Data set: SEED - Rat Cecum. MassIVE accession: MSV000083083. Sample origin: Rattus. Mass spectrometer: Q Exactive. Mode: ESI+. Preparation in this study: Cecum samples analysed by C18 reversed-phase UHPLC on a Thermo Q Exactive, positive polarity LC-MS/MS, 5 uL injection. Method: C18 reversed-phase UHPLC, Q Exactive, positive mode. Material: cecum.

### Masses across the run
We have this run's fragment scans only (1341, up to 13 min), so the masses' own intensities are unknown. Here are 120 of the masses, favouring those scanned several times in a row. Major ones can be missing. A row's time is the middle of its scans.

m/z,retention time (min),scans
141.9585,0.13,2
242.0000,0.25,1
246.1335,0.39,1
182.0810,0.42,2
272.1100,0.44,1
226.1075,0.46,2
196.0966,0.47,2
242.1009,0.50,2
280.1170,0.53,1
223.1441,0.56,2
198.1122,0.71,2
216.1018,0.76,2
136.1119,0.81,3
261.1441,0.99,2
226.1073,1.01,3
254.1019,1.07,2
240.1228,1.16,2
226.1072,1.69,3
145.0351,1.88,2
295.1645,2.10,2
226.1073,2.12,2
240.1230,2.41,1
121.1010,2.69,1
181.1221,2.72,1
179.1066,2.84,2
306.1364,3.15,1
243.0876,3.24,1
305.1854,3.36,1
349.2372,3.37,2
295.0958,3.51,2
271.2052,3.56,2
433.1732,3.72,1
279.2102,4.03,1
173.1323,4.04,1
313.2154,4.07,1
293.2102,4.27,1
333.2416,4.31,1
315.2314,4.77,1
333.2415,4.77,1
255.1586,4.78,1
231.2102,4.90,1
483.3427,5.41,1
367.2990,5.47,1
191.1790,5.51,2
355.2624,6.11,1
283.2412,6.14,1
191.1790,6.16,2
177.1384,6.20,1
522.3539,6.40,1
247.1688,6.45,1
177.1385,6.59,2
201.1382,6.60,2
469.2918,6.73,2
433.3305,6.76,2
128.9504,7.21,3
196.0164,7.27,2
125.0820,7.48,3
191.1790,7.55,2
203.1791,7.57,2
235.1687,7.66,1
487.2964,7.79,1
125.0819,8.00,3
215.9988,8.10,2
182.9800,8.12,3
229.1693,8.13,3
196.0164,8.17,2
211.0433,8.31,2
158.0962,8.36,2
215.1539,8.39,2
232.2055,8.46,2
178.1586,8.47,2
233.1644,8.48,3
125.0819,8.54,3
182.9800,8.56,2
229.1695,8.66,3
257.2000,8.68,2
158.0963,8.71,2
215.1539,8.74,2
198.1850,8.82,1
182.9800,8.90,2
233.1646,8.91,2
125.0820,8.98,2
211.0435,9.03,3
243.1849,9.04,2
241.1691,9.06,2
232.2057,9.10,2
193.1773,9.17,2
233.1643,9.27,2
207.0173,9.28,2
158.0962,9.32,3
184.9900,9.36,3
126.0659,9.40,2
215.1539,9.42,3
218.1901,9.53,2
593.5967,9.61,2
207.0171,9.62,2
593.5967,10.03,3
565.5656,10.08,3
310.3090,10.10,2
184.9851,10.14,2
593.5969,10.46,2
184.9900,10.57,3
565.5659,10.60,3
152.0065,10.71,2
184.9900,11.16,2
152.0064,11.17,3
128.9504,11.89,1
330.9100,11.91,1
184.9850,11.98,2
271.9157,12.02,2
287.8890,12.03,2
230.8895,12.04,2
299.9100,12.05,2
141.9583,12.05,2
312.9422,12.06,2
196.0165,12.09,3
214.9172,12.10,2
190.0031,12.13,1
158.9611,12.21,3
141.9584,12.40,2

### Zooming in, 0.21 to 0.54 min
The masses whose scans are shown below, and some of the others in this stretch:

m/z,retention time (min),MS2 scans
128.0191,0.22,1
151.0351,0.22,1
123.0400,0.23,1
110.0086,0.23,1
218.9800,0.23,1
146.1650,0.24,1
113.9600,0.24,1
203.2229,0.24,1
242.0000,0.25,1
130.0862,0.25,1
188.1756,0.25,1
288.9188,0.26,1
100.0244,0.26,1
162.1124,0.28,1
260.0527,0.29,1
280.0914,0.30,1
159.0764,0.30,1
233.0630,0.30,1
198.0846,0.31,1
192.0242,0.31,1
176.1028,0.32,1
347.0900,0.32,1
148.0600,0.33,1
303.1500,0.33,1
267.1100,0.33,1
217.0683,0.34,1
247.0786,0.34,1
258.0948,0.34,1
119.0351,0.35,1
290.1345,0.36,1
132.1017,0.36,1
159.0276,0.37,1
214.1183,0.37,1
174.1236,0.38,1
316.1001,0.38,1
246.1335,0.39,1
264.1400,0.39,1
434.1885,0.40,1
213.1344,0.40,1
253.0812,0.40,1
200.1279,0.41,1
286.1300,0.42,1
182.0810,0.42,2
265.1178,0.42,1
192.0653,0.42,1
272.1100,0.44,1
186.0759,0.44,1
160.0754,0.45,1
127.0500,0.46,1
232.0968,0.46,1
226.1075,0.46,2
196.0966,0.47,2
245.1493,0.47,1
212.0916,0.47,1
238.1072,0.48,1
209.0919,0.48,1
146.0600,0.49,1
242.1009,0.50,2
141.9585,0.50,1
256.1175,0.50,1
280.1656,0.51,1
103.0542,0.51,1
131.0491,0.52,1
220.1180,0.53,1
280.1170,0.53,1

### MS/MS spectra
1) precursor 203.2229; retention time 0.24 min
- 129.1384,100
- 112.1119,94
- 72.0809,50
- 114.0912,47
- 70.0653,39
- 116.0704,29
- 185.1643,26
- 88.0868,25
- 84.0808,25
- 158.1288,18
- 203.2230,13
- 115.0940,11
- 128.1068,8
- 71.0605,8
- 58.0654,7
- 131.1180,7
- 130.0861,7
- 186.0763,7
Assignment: Likely Spermine, NCCCNCCCCNCCCN (C10H26N4, [M+H]+). Class: Organonitrogen compounds.
Assigned peaks:
203.2230: C10H27N4+ precursor
129.1384: C7H17N2+ (C3H10N2 lost)
88.0868: C3H10N3+
84.0808: C5H10N+
72.0809: C4H10N+
71.0605: C3H7N2+
70.0653: C4H8N+
58.0654: C3H8N+
Structure candidates for C10H26N4 [M+H]+, most likely first:
Spermine, NCCCNCCCCNCCCN, p=0.83
other, p=0.17

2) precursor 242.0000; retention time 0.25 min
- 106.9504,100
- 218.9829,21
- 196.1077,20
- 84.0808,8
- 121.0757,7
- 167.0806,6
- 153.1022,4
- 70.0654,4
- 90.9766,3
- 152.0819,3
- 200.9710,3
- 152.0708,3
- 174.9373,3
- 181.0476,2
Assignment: Reads as inorganic or metal-containing ion. This scan alone may not settle the call.

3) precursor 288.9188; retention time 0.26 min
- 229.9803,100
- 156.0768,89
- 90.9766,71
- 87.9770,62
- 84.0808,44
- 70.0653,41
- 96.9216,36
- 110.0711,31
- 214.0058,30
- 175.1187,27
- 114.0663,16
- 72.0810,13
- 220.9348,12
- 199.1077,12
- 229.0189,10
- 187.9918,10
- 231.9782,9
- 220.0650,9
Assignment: Reads as inorganic or metal-containing ion. This scan alone may not settle the call.

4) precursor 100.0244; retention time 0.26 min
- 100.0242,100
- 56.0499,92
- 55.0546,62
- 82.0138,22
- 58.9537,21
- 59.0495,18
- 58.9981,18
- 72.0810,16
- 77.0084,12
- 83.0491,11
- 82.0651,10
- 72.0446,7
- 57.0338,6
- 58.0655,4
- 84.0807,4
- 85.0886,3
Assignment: Probably not a sample metabolite as such: magnesium adduct ion, MgC2H6NO2+.

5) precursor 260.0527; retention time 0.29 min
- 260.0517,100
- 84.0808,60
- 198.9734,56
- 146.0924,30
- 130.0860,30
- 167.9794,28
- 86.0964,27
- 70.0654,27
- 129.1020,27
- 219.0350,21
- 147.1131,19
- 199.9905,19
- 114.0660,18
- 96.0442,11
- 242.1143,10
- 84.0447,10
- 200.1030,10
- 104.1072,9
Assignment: Ion formula probably C11H11NNaO5+. This ion alone may not settle the call.

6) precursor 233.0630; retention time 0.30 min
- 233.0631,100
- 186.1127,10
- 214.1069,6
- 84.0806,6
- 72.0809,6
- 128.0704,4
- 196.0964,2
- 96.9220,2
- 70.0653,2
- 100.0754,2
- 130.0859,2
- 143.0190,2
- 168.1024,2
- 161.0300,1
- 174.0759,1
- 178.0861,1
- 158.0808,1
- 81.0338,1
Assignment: By mass alone: 128.0704 C6H10NO2+, 81.0338 C5H5O+, 70.0653 C4H8N+.

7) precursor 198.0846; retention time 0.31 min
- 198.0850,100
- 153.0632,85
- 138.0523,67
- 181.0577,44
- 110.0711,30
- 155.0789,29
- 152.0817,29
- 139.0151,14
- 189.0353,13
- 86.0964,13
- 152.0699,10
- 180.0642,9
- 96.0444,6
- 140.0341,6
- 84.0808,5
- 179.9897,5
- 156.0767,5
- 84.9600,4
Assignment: Likely Citrulline, NC(=O)NCCCC(N)C(=O)O (C6H13N3O3, [M+Na]+). Class: Carboxylic acids and derivatives.
Assigned peaks:
198.0850: C6H13N3NaO3+ precursor
181.0577: C6H10N2NaO3+ (NH3 lost)
156.0767: C6H10N3O2+
155.0789: C5H12N2NaO2+ (HNCO lost)
153.0632: C5H10N2NaO2+ (CH3NO lost)
138.0523: C5H9NNaO2+ (CH4N2O lost)
110.0711: C5H8N3+
96.0444: C5H6NO+
86.0964: C5H12N+
84.0808: C5H10N+
Structure candidates for C6H13N3O3 [M+Na]+, most likely first:
Citrulline, NC(=O)NCCCC(N)C(=O)O, p=0.86
other, p=0.14

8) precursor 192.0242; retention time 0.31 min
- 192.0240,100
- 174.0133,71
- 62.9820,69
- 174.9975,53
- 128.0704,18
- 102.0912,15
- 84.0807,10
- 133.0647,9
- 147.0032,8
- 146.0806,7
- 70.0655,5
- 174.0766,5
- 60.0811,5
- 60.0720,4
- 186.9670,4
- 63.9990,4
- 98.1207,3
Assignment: Precursor loses NH3 to 174.9975, H2O to 174.0133, CH3NO to 147.0032, C5H7NO3 to 62.9820.

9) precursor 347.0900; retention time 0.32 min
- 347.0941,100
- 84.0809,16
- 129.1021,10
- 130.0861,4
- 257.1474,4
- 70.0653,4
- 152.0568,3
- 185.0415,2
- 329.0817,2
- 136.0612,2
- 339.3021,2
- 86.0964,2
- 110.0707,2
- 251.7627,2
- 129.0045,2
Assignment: By mass alone: 130.0861 C6H12NO2+, 129.1021 C6H13N2O+, 110.0707 C5H8N3+, 86.0964 C5H12N+, 84.0809 C5H10N+, 70.0653 C4H8N+.

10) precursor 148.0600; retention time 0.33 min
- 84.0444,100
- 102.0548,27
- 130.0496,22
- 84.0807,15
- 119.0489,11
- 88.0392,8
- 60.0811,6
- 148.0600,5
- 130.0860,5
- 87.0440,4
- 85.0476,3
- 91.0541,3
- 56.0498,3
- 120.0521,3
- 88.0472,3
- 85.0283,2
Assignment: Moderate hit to glutamic acid, NC(CCC(=O)O)C(=O)O; C5H9NO4 as [M+H]+. The formula is firmer than the structure.
Assigned peaks:
148.0600: C5H10NO4+ precursor
130.0496: C5H8NO3+ (H2O lost)
102.0548: C4H8NO2+ (CH2O2 lost)
85.0283: C4H5O2+ (CH5NO2 lost)
84.0444: C4H6NO+ (CH2O2 + H2O lost)
56.0498: C3H6N+ (C2H4O4 lost)

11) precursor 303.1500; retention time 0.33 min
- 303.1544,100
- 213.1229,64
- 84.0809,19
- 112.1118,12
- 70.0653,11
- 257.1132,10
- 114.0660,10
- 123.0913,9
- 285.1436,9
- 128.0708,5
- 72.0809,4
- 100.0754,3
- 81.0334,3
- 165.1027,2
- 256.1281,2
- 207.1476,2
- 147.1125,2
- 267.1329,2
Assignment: By mass alone: 128.0708 C6H10NO2+, 123.0913 C7H11N2+, 114.0660 C4H8N3O+, 112.1118 C7H14N+, 84.0809 C5H10N+, 72.0809 C4H10N+, 70.0653 C4H8N+.

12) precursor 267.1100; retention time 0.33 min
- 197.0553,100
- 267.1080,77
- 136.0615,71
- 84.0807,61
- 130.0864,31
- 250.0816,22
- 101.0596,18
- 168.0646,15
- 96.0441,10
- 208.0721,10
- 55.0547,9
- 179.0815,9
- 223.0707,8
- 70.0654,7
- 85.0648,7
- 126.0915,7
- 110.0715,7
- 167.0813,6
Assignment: By mass alone: 167.0813 C8H11N2O2+, 136.0615 C5H6N5+, 130.0864 C6H12NO2+, 126.0915 C7H12NO+, 101.0596 C5H9O2+, 96.0441 C5H6NO+, 85.0648 C5H9O+, 84.0807 C5H10N+, 70.0654 C4H8N+, 55.0547 C4H7+.

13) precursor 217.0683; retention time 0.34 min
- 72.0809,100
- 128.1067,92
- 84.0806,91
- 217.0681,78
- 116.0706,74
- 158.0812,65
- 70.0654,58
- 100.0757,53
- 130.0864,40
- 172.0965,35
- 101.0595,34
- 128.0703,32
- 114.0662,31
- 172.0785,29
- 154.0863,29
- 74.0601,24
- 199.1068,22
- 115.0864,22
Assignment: By mass alone: 114.0662 C4H8N3O+, 101.0595 C5H9O2+, 74.0601 C3H8NO+, 70.0654 C4H8N+.

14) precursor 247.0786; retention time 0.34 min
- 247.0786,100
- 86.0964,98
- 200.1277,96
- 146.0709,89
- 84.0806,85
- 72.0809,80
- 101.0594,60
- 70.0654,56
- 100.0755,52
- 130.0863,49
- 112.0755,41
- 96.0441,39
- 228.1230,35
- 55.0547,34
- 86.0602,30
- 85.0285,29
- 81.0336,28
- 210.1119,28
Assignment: By mass alone: 146.0709 C8H8N3+, 112.0755 C6H10NO+, 101.0594 C5H9O2+, 100.0755 C5H10NO+, 96.0441 C5H6NO+, 86.0602 C4H8NO+, 85.0285 C4H5O2+, 84.0806 C5H10N+, 81.0336 C5H5O+, 72.0809 C4H10N+, 70.0654 C4H8N+, 55.0547 C4H7+.

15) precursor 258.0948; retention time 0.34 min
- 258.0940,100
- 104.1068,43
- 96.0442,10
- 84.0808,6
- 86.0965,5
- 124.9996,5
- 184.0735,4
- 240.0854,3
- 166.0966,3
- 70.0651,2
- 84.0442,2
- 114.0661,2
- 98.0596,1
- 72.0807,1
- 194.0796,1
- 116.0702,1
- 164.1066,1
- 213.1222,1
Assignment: Ion formula probably C9H17NNaO6+. This ion alone may not settle the call.
Assigned peaks:
258.0940: C9H17NNaO6+ precursor
104.1068: C5H14NO+
96.0442: C5H6NO+
86.0965: C5H12N+
84.0808: C5H10N+
84.0442: C4H6NO+
70.0651: C4H8N+

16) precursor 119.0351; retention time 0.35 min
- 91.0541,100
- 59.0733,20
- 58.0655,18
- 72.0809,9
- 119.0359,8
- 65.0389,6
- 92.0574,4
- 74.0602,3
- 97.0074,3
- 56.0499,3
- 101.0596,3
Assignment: Ion formula C5H3N4+; adduct and structure open. This ion alone may not settle the call.

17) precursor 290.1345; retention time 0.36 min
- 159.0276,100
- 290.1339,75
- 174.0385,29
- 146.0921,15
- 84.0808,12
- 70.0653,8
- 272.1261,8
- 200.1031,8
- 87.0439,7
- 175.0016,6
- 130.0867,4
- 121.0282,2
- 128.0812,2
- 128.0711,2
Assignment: Ion formula probably C11H20N3O6+. This scan alone may not settle the call.
Assigned peaks:
290.1339: C11H20N3O6+ precursor
200.1031: C8H14N3O3+ (C3H6O3 lost)
174.0385: C6H8NO5+
146.0921: C5H12N3O2+
87.0439: C4H7O2+
84.0808: C5H10N+
70.0653: C4H8N+

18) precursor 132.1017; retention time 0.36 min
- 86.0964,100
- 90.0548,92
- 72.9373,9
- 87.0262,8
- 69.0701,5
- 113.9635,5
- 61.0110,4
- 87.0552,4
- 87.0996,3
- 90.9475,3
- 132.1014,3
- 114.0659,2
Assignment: Tentatively Leucine, CC(C)CC(N)C(=O)O or a related isomer (C6H13NO2, [M+H]+). Class: Carboxylic acids and derivatives.
Assigned peaks:
132.1014: C6H14NO2+ precursor
90.0548: C3H8NO2+ (C3H6 lost)
86.0964: C5H12N+ (CH2O2 lost)
69.0701: C5H9+ (CH5NO2 lost)

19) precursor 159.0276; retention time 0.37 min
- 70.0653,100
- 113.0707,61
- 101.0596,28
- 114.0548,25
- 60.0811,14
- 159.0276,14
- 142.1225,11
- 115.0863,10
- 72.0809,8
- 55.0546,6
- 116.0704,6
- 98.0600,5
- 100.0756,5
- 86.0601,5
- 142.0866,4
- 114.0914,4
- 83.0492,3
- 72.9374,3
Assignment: By mass alone: 55.0546 C4H7+.

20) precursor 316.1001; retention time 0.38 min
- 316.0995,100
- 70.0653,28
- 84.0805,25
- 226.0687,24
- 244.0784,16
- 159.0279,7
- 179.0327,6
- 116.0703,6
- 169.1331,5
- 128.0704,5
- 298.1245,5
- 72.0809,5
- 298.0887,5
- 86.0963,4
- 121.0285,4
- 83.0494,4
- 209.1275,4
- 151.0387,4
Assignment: Likely N-Acetylmuramic Acid, CC(=O)NC1C(O)OC(CO)C(O)C1OC(C)C(=O)O (C11H19NO8, [M+Na]+). Class: Organooxygen compounds.
Assigned peaks:
316.0995: C11H19NNaO8+ precursor
298.0887: C11H17NNaO7+ (H2O lost)
244.0784: C8H15NNaO6+ (C3H4O2 lost)
226.0687: C8H13NNaO5+ (C3H6O3 lost)
179.0327: C9H7O4+
159.0279: C6H7O5+
151.0387: C8H7O3+
128.0704: C6H10NO2+
121.0285: C7H5O2+
116.0703: C5H10NO2+
86.0963: C5H12N+
84.0805: C5H10N+
83.0494: C5H7O+
72.0809: C4H10N+
70.0653: C4H8N+
Structure candidates for C11H19NO8 [M+Na]+, most likely first:
N-Acetylmuramic Acid, CC(=O)NC1C(O)OC(CO)C(O)C1OC(C)C(=O)O, p=0.85
other, p=0.15

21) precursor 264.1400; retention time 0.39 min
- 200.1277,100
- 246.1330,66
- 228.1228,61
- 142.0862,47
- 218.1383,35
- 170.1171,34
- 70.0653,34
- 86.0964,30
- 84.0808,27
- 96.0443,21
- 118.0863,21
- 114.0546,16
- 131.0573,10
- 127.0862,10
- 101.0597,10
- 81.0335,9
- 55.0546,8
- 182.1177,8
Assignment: By mass alone: 96.0443 C5H6NO+, 86.0964 C5H12N+, 84.0808 C5H10N+, 81.0335 C5H5O+, 70.0653 C4H8N+, 55.0546 C4H7+.

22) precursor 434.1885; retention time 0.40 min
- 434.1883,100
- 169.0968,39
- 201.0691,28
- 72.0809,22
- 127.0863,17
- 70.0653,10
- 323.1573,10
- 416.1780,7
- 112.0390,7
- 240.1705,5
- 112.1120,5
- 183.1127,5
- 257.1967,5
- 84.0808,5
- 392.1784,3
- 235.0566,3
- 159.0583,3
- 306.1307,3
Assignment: Ion C17H32N5O4S2+, likely [M+H]+ of C17H31N5O4S2; structure open.
Assigned peaks:
434.1883: C17H32N5O4S2+ precursor
416.1780: C17H30N5O3S2+ (H2O lost)
392.1784: C15H30N5O3S2+ (C2H2O lost)
323.1573: C12H27N4O2S2+
306.1307: C12H24N3O2S2+
257.1967: C12H25N4O2+
240.1705: C12H22N3O2+
183.1127: C9H15N2O2+
169.0968: C8H13N2O2+
159.0583: C6H11N2OS+
127.0863: C6H11N2O+
112.1120: C7H14N+
112.0390: C5H6NO2+
84.0808: C5H10N+
72.0809: C4H10N+
70.0653: C4H8N+

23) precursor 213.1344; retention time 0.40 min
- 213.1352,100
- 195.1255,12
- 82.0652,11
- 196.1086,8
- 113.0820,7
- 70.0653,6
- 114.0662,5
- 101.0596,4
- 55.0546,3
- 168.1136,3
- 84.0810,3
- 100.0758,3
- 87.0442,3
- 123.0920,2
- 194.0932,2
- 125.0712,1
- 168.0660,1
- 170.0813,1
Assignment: Ion formula C9H17N4O2+; adduct and structure open.
Assigned peaks:
213.1352: C9H17N4O2+ precursor
196.1086: C9H14N3O2+ (NH3 lost)
168.1136: C8H14N3O+ (CH3NO lost)
125.0712: C6H9N2O+ (C3H8N2O lost)
123.0920: C7H11N2+ (C2H6N2O2 lost)
114.0662: C4H8N3O+ (C5H9NO lost)
113.0820: C4H9N4+
101.0596: C5H9O2+
100.0758: C5H10NO+
87.0442: C4H7O2+
84.0810: C5H10N+
82.0652: C5H8N+
70.0653: C4H8N+
55.0546: C4H7+

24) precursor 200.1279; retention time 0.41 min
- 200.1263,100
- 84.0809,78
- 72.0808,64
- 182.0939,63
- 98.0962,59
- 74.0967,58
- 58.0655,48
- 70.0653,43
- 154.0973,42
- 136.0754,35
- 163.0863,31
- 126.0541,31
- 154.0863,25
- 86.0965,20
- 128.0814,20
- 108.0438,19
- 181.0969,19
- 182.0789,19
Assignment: Precursor loses C2H6O to 154.0863. Ranked ion formulas (unconfirmed): C10H18NO3+, score 0.89. If C10H18NO3+: peaks explained: 154.0863 C8H12NO2+, 136.0754 C8H10NO+, 126.0541 C6H8NO2+, 108.0438 C6H6NO+, 98.0962 C6H12N+, 86.0965 C5H12N+, 84.0809 C5H10N+, 74.0967 C4H12N+, 72.0808 C4H10N+, 70.0653 C4H8N+, 58.0655 C3H8N+.

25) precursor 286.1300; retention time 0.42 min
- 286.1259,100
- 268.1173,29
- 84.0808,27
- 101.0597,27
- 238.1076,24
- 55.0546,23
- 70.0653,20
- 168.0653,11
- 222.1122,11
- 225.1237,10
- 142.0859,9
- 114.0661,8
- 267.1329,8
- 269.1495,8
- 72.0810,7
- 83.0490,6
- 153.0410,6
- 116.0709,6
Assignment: By mass alone: 168.0653 C8H10NO3+, 142.0859 C7H12NO2+, 116.0709 C5H10NO2+, 114.0661 C4H8N3O+, 101.0597 C5H9O2+, 84.0808 C5H10N+, 83.0490 C5H7O+, 72.0810 C4H10N+, 70.0653 C4H8N+, 55.0546 C4H7+.

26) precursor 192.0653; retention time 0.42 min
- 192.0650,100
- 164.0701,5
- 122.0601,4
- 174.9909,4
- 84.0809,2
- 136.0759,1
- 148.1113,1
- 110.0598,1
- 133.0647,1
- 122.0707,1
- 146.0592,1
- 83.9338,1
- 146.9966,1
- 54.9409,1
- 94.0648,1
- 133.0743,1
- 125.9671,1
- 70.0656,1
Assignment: Ion formula probably C10H10NO3+.
Assigned peaks:
192.0650: C10H10NO3+ precursor
164.0701: C9H10NO2+ (CO lost)
146.0592: C9H8NO+ (CH2O2 lost)
136.0759: C8H10NO+ (C2O2 lost)
133.0647: C9H9O+ (CHNO2 lost)
122.0601: C7H8NO+ (C3H2O2 lost)
110.0598: C6H8NO+ (C4H2O2 lost)
94.0648: C6H8N+ (C4H2O3 lost)
Structure candidates for C10H9NO3 [M+H]+, most likely first:
6-hydroxyspiro[4H-1,4-benzoxazine-2,1'-cyclopropane]-3-one, O=C1Nc2cc(O)ccc2OC12CC2, p=0.11
5-methyl-3-oxo-4H-1,4-benzoxazine-6-carbaldehyde, Cc1c(C=O)ccc2c1NC(=O)CO2, p=0.05
other, p=0.84

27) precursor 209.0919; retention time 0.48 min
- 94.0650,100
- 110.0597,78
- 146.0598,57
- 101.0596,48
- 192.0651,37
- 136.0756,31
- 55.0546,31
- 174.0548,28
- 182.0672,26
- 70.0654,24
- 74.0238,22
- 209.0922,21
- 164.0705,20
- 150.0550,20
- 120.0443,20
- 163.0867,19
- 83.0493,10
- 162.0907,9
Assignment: Tentative: Kynurenine (C10H12N2O3, [M+H]+), Nc1ccccc1C(=O)CC(N)C(=O)O, or a close isomer.
Assigned peaks:
209.0922: C10H13N2O3+ precursor
192.0651: C10H10NO3+ (NH3 lost)
174.0548: C10H8NO2+ (H2O + NH3 lost)
164.0705: C9H10NO2+ (CH3NO lost)
163.0867: C9H11N2O+ (CH2O2 lost)
150.0550: C8H8NO2+ (C2H5NO lost)
146.0598: C9H8NO+ (CH5NO2 lost)
136.0756: C8H10NO+ (C2H3NO2 lost)
120.0443: C7H6NO+ (C3H7NO2 lost)
94.0650: C6H8N+
74.0238: C2H4NO2+

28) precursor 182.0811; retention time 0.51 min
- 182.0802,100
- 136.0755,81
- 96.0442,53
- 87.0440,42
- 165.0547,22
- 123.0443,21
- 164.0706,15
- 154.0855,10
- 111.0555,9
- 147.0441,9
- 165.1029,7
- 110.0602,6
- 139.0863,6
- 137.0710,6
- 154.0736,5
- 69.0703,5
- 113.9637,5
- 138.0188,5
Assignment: Ion formula C9H12NO3+; adduct and structure open.
Assigned peaks:
182.0802: C9H12NO3+ precursor
165.0547: C9H9O3+ (NH3 lost)
164.0706: C9H10NO2+ (H2O lost)
154.0855: C8H12NO2+ (CO lost)
147.0441: C9H7O2+ (H2O + NH3 lost)
138.0188: C6H4NO3+ (C3H8 lost)
136.0755: C8H10NO+ (CH2O2 lost)
123.0443: C7H7O2+ (C2H5NO lost)
110.0602: C6H8NO+ (C3H4O2 lost)
96.0442: C5H6NO+ (C4H6O2 lost)
87.0440: C4H7O2+ (C5H5NO lost)
69.0703: C5H9+

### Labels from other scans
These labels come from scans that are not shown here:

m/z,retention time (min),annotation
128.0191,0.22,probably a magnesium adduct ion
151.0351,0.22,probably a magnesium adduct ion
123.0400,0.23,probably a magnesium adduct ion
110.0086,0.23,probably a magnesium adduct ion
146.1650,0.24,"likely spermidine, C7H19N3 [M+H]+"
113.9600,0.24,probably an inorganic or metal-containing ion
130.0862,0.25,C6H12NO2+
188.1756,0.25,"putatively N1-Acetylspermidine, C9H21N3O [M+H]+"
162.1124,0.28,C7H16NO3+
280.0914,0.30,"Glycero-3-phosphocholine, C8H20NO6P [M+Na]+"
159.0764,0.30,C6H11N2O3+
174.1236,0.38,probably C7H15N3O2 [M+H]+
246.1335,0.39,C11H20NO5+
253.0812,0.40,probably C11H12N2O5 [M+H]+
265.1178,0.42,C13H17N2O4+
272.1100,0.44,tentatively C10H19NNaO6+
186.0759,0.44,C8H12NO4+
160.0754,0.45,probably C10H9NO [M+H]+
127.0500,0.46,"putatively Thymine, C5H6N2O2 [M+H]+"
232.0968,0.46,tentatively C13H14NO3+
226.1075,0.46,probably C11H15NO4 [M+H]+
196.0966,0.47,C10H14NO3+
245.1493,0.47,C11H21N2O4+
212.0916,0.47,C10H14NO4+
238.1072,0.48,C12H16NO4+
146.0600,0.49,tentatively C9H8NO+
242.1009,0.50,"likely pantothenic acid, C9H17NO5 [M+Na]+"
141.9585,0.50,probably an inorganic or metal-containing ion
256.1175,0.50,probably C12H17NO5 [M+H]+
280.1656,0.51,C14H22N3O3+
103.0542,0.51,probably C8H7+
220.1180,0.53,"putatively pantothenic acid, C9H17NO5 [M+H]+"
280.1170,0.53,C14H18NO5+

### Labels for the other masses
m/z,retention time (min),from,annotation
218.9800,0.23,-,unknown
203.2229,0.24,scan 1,"likely Spermine, C10H26N4 [M+H]+"
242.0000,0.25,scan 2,probably an inorganic or metal-containing ion
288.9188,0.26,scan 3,probably an inorganic or metal-containing ion
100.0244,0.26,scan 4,probably a magnesium adduct ion
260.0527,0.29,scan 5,tentatively C11H11NNaO5+
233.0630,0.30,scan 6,unknown
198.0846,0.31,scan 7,"likely Citrulline, C6H13N3O3 [M+Na]+"
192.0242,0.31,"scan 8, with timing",probably [M+2Na-H]+ of the molecule that gives 148.0600 (tentatively glutamic acid or an isomer)
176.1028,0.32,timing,probably [M+H]+ of the molecule that gives 198.0846 (likely Citrulline)
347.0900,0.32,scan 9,unknown
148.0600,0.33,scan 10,"tentatively glutamic acid or an isomer, C5H9NO4 [M+H]+"
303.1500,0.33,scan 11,unknown
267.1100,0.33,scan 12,unknown
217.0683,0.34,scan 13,unknown
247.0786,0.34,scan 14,unknown
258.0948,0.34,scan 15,tentatively C9H17NNaO6+
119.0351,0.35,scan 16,probably C5H3N4+
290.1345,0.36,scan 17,tentatively C11H20N3O6+
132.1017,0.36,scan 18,"tentatively Leucine or an isomer, C6H13NO2 [M+H]+"
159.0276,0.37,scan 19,unknown
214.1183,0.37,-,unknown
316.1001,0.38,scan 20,"likely N-Acetylmuramic Acid, C11H19NO8 [M+Na]+"
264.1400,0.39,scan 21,unknown
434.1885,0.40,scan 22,probably C17H31N5O4S2 [M+H]+
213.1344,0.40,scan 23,C9H17N4O2+
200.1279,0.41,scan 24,unknown
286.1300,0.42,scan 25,unknown
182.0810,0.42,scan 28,C9H12NO3+
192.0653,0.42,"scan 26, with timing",probably [M+H-NH3]+ of the molecule that gives 209.0919 (tentatively Kynurenine or an isomer)
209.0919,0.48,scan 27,"tentatively Kynurenine or an isomer, C10H12N2O3 [M+H]+"
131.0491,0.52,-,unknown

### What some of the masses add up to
- At 0.31 min, 2 masses probably come from one molecule, likely Citrulline (C6H13N3O3): 198.0846 [M+Na]+ and 176.1028 [M+H]+.
- At 0.33 min, 2 masses probably come from one molecule, tentatively glutamic acid or an isomer (C5H9NO4): 148.0600 [M+H]+ and 192.0242 [M+2Na-H]+.
- At 0.48 min, 2 masses probably come from one molecule, tentatively Kynurenine or an isomer (C10H12N2O3): 209.0919 [M+H]+ and 192.0653 [M+H-NH3]+.